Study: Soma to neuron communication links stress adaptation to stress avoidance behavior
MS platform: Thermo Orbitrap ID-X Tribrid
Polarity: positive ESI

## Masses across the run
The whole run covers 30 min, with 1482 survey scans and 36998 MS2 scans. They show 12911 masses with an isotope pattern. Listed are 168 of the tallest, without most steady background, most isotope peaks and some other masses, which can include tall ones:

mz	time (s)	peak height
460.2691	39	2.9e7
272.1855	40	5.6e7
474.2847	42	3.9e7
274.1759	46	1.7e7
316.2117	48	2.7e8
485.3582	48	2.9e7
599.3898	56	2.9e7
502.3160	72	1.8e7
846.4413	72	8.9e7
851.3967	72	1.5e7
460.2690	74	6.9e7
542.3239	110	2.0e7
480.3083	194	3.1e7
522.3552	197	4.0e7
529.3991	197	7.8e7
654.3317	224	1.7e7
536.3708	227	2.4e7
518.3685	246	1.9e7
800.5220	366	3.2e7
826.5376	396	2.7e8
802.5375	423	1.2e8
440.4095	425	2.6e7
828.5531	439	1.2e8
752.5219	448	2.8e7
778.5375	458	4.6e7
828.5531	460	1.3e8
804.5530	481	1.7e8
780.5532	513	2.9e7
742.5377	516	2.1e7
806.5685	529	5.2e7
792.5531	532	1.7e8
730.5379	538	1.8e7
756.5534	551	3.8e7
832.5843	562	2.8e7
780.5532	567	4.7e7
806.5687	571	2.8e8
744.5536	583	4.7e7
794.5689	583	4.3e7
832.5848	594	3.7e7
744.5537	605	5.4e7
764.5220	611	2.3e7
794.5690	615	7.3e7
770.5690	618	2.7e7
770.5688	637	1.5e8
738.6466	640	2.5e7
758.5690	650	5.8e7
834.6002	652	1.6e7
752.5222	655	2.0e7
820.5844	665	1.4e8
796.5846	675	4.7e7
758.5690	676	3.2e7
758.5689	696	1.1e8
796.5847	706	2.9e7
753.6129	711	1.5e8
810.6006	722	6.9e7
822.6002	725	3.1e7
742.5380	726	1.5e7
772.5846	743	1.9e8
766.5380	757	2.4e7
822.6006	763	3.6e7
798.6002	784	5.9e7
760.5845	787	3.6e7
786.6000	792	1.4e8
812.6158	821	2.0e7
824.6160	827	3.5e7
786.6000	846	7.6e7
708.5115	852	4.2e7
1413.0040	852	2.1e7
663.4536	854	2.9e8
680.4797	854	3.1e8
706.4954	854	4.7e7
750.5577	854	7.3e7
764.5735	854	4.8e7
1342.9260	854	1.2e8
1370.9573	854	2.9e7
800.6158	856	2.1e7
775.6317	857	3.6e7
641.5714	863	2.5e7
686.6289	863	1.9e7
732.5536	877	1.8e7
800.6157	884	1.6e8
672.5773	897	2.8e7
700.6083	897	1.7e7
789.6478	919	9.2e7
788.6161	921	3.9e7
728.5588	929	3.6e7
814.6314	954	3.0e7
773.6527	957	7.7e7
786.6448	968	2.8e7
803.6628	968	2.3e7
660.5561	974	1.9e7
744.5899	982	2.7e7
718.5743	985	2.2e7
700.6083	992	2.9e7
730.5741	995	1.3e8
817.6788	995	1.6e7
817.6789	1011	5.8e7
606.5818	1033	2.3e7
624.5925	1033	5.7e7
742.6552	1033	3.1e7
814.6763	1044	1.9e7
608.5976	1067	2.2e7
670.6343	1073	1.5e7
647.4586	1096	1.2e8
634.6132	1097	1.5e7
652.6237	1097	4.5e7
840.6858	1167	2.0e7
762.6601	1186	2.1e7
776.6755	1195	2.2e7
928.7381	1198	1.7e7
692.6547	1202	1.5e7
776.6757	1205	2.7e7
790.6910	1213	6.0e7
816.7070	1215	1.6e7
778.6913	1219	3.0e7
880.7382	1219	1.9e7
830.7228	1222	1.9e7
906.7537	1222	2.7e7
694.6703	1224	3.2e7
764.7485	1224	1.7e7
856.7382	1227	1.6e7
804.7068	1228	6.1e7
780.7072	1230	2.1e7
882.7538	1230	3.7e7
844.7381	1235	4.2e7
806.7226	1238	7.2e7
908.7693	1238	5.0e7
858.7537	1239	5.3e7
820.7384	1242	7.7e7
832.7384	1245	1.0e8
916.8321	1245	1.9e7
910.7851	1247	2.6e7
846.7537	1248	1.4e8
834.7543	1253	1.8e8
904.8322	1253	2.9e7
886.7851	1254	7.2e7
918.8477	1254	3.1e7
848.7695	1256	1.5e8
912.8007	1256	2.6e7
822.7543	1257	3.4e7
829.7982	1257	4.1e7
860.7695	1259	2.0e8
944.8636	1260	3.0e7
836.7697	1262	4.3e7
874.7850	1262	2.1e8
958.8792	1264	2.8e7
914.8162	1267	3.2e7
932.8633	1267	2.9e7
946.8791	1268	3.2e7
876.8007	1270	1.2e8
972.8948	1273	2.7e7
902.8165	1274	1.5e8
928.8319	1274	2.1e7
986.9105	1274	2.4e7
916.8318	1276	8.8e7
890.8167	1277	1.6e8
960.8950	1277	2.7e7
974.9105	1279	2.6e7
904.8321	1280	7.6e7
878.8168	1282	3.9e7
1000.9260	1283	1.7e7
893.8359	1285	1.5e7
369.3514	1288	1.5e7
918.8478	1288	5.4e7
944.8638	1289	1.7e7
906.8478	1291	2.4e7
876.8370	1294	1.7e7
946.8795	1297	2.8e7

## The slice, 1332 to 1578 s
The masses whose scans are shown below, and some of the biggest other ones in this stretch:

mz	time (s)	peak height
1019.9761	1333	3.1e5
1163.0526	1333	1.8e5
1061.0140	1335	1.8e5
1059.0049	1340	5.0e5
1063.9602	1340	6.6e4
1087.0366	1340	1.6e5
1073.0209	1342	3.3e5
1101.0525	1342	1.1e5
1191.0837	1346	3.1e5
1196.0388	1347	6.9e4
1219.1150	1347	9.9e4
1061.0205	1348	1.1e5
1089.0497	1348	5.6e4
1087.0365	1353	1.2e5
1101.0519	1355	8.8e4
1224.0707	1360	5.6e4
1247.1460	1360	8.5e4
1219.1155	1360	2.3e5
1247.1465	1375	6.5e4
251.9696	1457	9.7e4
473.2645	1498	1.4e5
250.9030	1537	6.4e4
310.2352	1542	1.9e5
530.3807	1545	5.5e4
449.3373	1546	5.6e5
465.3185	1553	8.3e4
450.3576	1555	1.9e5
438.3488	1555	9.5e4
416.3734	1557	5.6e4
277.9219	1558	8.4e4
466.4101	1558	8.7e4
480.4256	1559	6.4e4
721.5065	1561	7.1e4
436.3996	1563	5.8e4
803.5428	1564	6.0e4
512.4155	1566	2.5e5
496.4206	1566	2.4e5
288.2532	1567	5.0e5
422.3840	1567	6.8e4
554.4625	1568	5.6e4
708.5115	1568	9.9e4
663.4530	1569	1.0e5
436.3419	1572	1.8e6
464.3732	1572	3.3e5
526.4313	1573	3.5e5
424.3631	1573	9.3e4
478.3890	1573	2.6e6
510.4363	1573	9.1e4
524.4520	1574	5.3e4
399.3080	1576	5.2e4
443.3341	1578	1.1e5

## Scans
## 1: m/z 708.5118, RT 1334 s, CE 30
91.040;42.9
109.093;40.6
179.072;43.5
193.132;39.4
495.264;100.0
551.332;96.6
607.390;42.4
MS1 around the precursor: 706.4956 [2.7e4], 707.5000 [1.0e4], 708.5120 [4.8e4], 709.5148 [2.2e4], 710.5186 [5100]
Tentative composition C49H67NNaO+. A better scan would help confirm this.

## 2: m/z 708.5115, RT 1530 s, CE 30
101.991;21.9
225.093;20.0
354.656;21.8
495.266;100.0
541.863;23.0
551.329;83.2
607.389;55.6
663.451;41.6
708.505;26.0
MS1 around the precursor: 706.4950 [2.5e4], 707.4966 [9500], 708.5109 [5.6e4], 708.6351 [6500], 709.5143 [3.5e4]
Tentative composition C49H67NNaO+. A better scan would help confirm this. Confidence 0.86.
Fragment ions:
- 495.266 C35H36NaO+
- 607.389 C43H52NaO+
- 663.451 C47H60NaO+
- 708.505 C49H67NNaO+ precursor

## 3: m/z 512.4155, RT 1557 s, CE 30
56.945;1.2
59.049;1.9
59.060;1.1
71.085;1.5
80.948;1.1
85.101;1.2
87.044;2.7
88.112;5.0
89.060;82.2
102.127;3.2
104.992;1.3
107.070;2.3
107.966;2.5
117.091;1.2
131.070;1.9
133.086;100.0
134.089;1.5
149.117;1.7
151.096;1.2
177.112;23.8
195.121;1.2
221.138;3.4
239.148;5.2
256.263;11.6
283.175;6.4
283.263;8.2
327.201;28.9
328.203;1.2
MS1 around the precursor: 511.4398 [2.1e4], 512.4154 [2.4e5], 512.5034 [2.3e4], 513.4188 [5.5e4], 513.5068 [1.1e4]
Ion C26H58NO8+, likely [M+NH4]+ of C26H54O8; structure open. Confidence 0.94.
Fragment ions:
- 89.060 C4H9O2+
- 133.086 C6H13O3+
- 177.112 C8H17O4+
- 239.148 C10H23O6+
- 256.263 C16H34NO+
- 283.175 C12H27O7+
- 327.201 C14H31O8+

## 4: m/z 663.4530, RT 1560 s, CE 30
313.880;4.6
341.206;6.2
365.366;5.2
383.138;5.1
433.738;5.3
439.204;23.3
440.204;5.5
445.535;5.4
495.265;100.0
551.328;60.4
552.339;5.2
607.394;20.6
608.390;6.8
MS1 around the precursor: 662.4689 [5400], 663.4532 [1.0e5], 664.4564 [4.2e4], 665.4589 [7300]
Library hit: Tris(2,4-di-tert-butylphenyl)phosphate; C42H63O4P; [M+H]+; CC(C)(C)c1ccc(OP(=O)(Oc2ccc(C(C)(C)C)cc2C(C)(C)C)Oc2ccc(C(C)(C)C)cc2C(C)(C)C)c(C(C)(C)C)c1. Regioisomers cannot be ruled out by MS2.
Fragment ions:
- 495.265 C30H40O4P+
- 551.328 C34H48O4P+

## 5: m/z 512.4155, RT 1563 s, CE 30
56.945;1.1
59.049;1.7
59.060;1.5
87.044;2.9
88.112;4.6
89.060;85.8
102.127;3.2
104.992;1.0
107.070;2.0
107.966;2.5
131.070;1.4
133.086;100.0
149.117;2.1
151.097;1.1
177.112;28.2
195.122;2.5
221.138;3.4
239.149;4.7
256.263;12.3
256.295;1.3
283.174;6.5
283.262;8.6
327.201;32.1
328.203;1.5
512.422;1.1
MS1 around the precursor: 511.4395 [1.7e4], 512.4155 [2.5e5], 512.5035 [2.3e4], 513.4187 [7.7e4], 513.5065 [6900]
Ion C26H58NO8+, likely [M+NH4]+ of C26H54O8; structure open. Confidence 0.94.
Fragment ions:
- 89.060 C4H9O2+
- 133.086 C6H13O3+
- 177.112 C8H17O4+
- 239.149 C10H23O6+
- 256.263 C16H34NO+
- 283.174 C12H27O7+
- 327.201 C14H31O8+

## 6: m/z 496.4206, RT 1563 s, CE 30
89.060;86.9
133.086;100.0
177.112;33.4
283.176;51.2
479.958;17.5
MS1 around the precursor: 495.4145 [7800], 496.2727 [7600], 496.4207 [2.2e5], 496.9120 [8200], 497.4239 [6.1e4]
Ion C26H58NO7+, likely [M+NH4]+ of C26H54O7; structure open. Confidence 0.91.

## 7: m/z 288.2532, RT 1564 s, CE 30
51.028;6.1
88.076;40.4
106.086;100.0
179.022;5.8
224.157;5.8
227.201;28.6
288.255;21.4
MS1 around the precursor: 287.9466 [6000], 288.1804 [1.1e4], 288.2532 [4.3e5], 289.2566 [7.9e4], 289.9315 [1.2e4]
Lauryl diethanolamide, CCCCCCCCCCCC(=O)N(CCO)CCO or a close isomer (C16H33NO3, [M+H]+). Confidence 0.99.
Structure candidates for C16H33NO3 [M+H]+, most likely first:
- Lauryl diethanolamide, CCCCCCCCCCCC(=O)N(CCO)CCO 16%
- other 84%
Fragment ions:
- 88.076 C4H10NO+
- 106.086 C4H12NO2+
- 227.201 C14H27O2+
- 288.255 C16H34NO3+ precursor

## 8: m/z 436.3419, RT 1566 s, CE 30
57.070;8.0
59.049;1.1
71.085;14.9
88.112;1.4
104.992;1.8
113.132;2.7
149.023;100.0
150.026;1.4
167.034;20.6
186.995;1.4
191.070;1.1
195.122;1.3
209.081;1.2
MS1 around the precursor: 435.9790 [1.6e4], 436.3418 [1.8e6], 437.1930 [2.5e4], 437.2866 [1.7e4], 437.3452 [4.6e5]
Ion C26H46NO4+, likely [M+NH4]+ of C26H42O4; structure open. Confidence 0.96. Class: Benzene and substituted derivatives.
Fragment ions:
- 57.070 C4H9+
- 71.085 C5H11+
- 149.023 C8H5O3+
- 167.034 C8H7O4+

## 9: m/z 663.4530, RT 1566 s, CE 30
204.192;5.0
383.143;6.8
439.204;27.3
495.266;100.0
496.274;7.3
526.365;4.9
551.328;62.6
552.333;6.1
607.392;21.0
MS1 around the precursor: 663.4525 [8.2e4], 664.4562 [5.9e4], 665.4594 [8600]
Tris(2,4-di-tert-butylphenyl)phosphate, C42H63O4P, [M+H]+, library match (level 2). SMILES CC(C)(C)c1ccc(OP(=O)(Oc2ccc(C(C)(C)C)cc2C(C)(C)C)Oc2ccc(C(C)(C)C)cc2C(C)(C)C)c(C(C)(C)C)c1.
Fragment ions:
- 495.266 C30H40O4P+
- 551.328 C34H48O4P+

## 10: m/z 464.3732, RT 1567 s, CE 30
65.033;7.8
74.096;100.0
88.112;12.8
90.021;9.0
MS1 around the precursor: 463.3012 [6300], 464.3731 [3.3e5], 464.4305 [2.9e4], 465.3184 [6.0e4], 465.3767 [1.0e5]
Composition C28H50NO4+; not identified further. Confidence 0.90.
Fragment ions:
- 74.096 C4H12N+
- 88.112 C5H14N+

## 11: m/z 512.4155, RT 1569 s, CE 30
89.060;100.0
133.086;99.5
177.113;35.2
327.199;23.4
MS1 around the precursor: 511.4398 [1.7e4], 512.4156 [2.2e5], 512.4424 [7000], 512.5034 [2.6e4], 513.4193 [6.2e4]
Ion C26H58NO8+, likely [M+NH4]+ of C26H54O8; structure open. Confidence 0.96.
Fragment ions:
- 89.060 C4H9O2+
- 133.086 C6H13O3+

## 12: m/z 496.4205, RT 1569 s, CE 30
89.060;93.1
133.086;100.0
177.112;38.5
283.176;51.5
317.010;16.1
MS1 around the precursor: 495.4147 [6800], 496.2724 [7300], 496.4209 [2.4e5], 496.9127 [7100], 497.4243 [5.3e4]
Ion C26H58NO7+, likely [M+NH4]+ of C26H54O7; structure open. Confidence 0.91. Class: Organooxygen compounds.
Fragment ions:
- 283.176 C12H27O7+

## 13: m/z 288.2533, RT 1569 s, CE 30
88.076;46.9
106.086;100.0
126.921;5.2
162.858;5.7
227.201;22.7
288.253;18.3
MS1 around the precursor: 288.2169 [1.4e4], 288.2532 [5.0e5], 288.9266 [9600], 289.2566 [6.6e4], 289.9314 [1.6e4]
Lauryl diethanolamide, CCCCCCCCCCCC(=O)N(CCO)CCO or a close isomer (C16H33NO3, [M+H]+). Confidence 0.99.
Structure candidates for C16H33NO3 [M+H]+, most likely first:
- Lauryl diethanolamide, CCCCCCCCCCCC(=O)N(CCO)CCO 16%
- other 84%
Fragment ions:
- 88.076 C4H10NO+
- 106.086 C4H12NO2+
- 227.201 C14H27O2+
- 288.253 C16H34NO3+ precursor

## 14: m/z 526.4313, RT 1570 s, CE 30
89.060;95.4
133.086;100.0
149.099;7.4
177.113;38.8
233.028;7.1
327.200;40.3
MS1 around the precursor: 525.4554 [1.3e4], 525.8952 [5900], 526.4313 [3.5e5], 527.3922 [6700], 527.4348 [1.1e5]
Ion C27H60NO8+, likely [M+NH4]+ of C27H56O8; structure open. Confidence 0.98.
Structure candidates for C27H56O8 [M+NH4]+, most likely first:
- CCCCCCCCCCCCCOCCOCCOCCOCCOCCOCCOCCO 19%
- CCCCCCCCCCCC(C)OCCOCCOCCOCCOCCOCCOCCO (in silico) 10%
- other 71%
Fragment ions:
- 327.200 C14H31O8+

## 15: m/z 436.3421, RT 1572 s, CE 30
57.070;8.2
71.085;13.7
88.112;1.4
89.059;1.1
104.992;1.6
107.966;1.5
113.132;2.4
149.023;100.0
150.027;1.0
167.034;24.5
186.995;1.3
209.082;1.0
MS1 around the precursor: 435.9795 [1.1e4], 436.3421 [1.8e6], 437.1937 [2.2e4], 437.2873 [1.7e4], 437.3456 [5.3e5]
Ion C26H46NO4+, likely [M+NH4]+ of C26H42O4; structure open. Confidence 0.96.
Fragment ions:
- 57.070 C4H9+
- 71.085 C5H11+
- 149.023 C8H5O3+
- 167.034 C8H7O4+

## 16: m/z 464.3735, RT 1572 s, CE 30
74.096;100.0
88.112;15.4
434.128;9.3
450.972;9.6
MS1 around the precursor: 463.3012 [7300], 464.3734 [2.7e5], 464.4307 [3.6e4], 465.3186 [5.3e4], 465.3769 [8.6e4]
Composition C28H50NO4+; not identified further. Confidence 0.91.
Fragment ions:
- 74.096 C4H12N+
- 88.112 C5H14N+

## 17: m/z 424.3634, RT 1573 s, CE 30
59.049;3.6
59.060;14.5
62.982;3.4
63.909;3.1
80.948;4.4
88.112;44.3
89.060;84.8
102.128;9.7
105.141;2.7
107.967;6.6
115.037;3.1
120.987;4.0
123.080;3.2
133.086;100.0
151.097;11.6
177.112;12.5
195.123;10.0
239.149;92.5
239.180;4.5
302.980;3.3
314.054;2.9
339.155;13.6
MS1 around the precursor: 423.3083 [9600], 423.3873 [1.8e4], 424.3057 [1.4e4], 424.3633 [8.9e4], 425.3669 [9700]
Composition C22H50NO6+; not identified further. Confidence 0.98.
Fragment ions:
- 151.097 C6H15O4+
- 195.123 C8H19O5+
- 239.149 C10H23O6+

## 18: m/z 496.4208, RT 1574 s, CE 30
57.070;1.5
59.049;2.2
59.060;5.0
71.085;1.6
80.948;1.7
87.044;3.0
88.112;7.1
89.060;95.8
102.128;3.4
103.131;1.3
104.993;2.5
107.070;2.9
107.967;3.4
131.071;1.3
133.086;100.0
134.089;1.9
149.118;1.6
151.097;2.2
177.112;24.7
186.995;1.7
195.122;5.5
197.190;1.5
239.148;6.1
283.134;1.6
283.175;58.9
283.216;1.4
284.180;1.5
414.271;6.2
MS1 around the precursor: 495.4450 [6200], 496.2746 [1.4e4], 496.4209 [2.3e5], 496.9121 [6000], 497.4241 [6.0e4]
Ion C26H58NO7+, likely [M+NH4]+ of C26H54O7; structure open. Confidence 0.91.
Fragment ions:
- 195.122 C8H19O5+
- 239.148 C10H23O6+
- 283.175 C12H27O7+

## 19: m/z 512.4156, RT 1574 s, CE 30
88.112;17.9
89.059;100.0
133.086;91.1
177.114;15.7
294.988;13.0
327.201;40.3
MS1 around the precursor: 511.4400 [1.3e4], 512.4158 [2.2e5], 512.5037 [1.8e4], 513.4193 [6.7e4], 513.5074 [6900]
Ion C26H58NO8+, likely [M+NH4]+ of C26H54O8; structure open. Confidence 0.96. Class: Organooxygen compounds.
Fragment ions:
- 89.059 C4H9O2+
- 133.086 C6H13O3+
- 177.114 C11H15NO+•
- 327.201 C14H31O8+

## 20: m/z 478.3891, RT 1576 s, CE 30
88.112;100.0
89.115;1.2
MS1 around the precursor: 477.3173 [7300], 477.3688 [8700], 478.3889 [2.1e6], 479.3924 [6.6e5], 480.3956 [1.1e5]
Composition C29H52NO4+; not identified further. Confidence 0.93. Class: Steroids and steroid derivatives.
Fragment ions:
- 88.112 C5H14N+

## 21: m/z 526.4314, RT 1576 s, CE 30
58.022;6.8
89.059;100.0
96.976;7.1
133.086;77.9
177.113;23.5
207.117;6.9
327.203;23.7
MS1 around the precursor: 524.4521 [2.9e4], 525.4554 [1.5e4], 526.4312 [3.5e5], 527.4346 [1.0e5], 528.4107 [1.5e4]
Ion C27H60NO8+, likely [M+NH4]+ of C27H56O8; structure open. Confidence 0.98. Class: Organooxygen compounds.
Structure candidates for C27H56O8 [M+NH4]+, most likely first:
- CCCCCCCCCCCCCOCCOCCOCCOCCOCCOCCOCCO 19%
- CCCCCCCCCCCC(C)OCCOCCOCCOCCOCCOCCOCCO (in silico) 10%
- other 71%

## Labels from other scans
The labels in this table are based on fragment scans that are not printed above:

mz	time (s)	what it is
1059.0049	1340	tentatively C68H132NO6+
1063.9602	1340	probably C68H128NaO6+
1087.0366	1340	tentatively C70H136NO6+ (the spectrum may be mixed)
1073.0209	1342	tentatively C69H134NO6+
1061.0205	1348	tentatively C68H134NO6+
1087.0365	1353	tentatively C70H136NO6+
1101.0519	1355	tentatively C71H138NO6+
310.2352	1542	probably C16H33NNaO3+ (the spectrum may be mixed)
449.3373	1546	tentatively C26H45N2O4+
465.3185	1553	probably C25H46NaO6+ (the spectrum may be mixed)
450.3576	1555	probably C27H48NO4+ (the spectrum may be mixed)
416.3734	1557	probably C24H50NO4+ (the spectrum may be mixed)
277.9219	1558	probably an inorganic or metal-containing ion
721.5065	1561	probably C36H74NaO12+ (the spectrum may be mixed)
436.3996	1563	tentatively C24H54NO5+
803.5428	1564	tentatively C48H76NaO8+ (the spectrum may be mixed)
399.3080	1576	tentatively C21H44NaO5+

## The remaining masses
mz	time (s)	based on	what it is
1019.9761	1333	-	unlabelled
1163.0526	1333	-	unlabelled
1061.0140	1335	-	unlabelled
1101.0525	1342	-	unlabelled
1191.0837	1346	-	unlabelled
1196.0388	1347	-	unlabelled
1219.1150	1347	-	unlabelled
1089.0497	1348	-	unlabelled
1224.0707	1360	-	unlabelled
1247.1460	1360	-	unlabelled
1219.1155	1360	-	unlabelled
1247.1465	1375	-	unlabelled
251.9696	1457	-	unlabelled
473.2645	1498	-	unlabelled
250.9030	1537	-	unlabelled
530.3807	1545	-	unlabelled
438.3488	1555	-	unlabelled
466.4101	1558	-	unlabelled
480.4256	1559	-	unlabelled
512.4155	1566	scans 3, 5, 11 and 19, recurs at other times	probably C26H54O8 [M+NH4]+ (perhaps background, or a peak's tail)
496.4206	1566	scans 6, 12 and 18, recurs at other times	probably C26H54O7 [M+NH4]+ (perhaps background, or a peak's tail)
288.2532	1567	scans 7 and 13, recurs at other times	Lauryl diethanolamide or an isomer, C16H33NO3 [M+H]+, usually a lab contaminant (perhaps background, or a peak's tail)
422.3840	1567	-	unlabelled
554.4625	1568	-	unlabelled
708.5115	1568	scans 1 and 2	tentatively C49H67NNaO+
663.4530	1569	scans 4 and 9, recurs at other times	putatively Tris(2,4-di-tert-butylphenyl)phosphate, C42H63O4P [M+H]+, usually a lab contaminant (perhaps background, or a peak's tail)
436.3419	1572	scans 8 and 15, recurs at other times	probably C26H42O4 [M+NH4]+ (perhaps background, or a peak's tail)
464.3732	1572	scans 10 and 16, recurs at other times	C28H50NO4+ (perhaps background, or a peak's tail)
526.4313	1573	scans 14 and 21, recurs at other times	probably C27H56O8 [M+NH4]+ (perhaps background, or a peak's tail)
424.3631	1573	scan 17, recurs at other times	C22H50NO6+ (perhaps background, or a peak's tail)
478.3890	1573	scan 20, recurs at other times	C29H52NO4+ (perhaps background, or a peak's tail)
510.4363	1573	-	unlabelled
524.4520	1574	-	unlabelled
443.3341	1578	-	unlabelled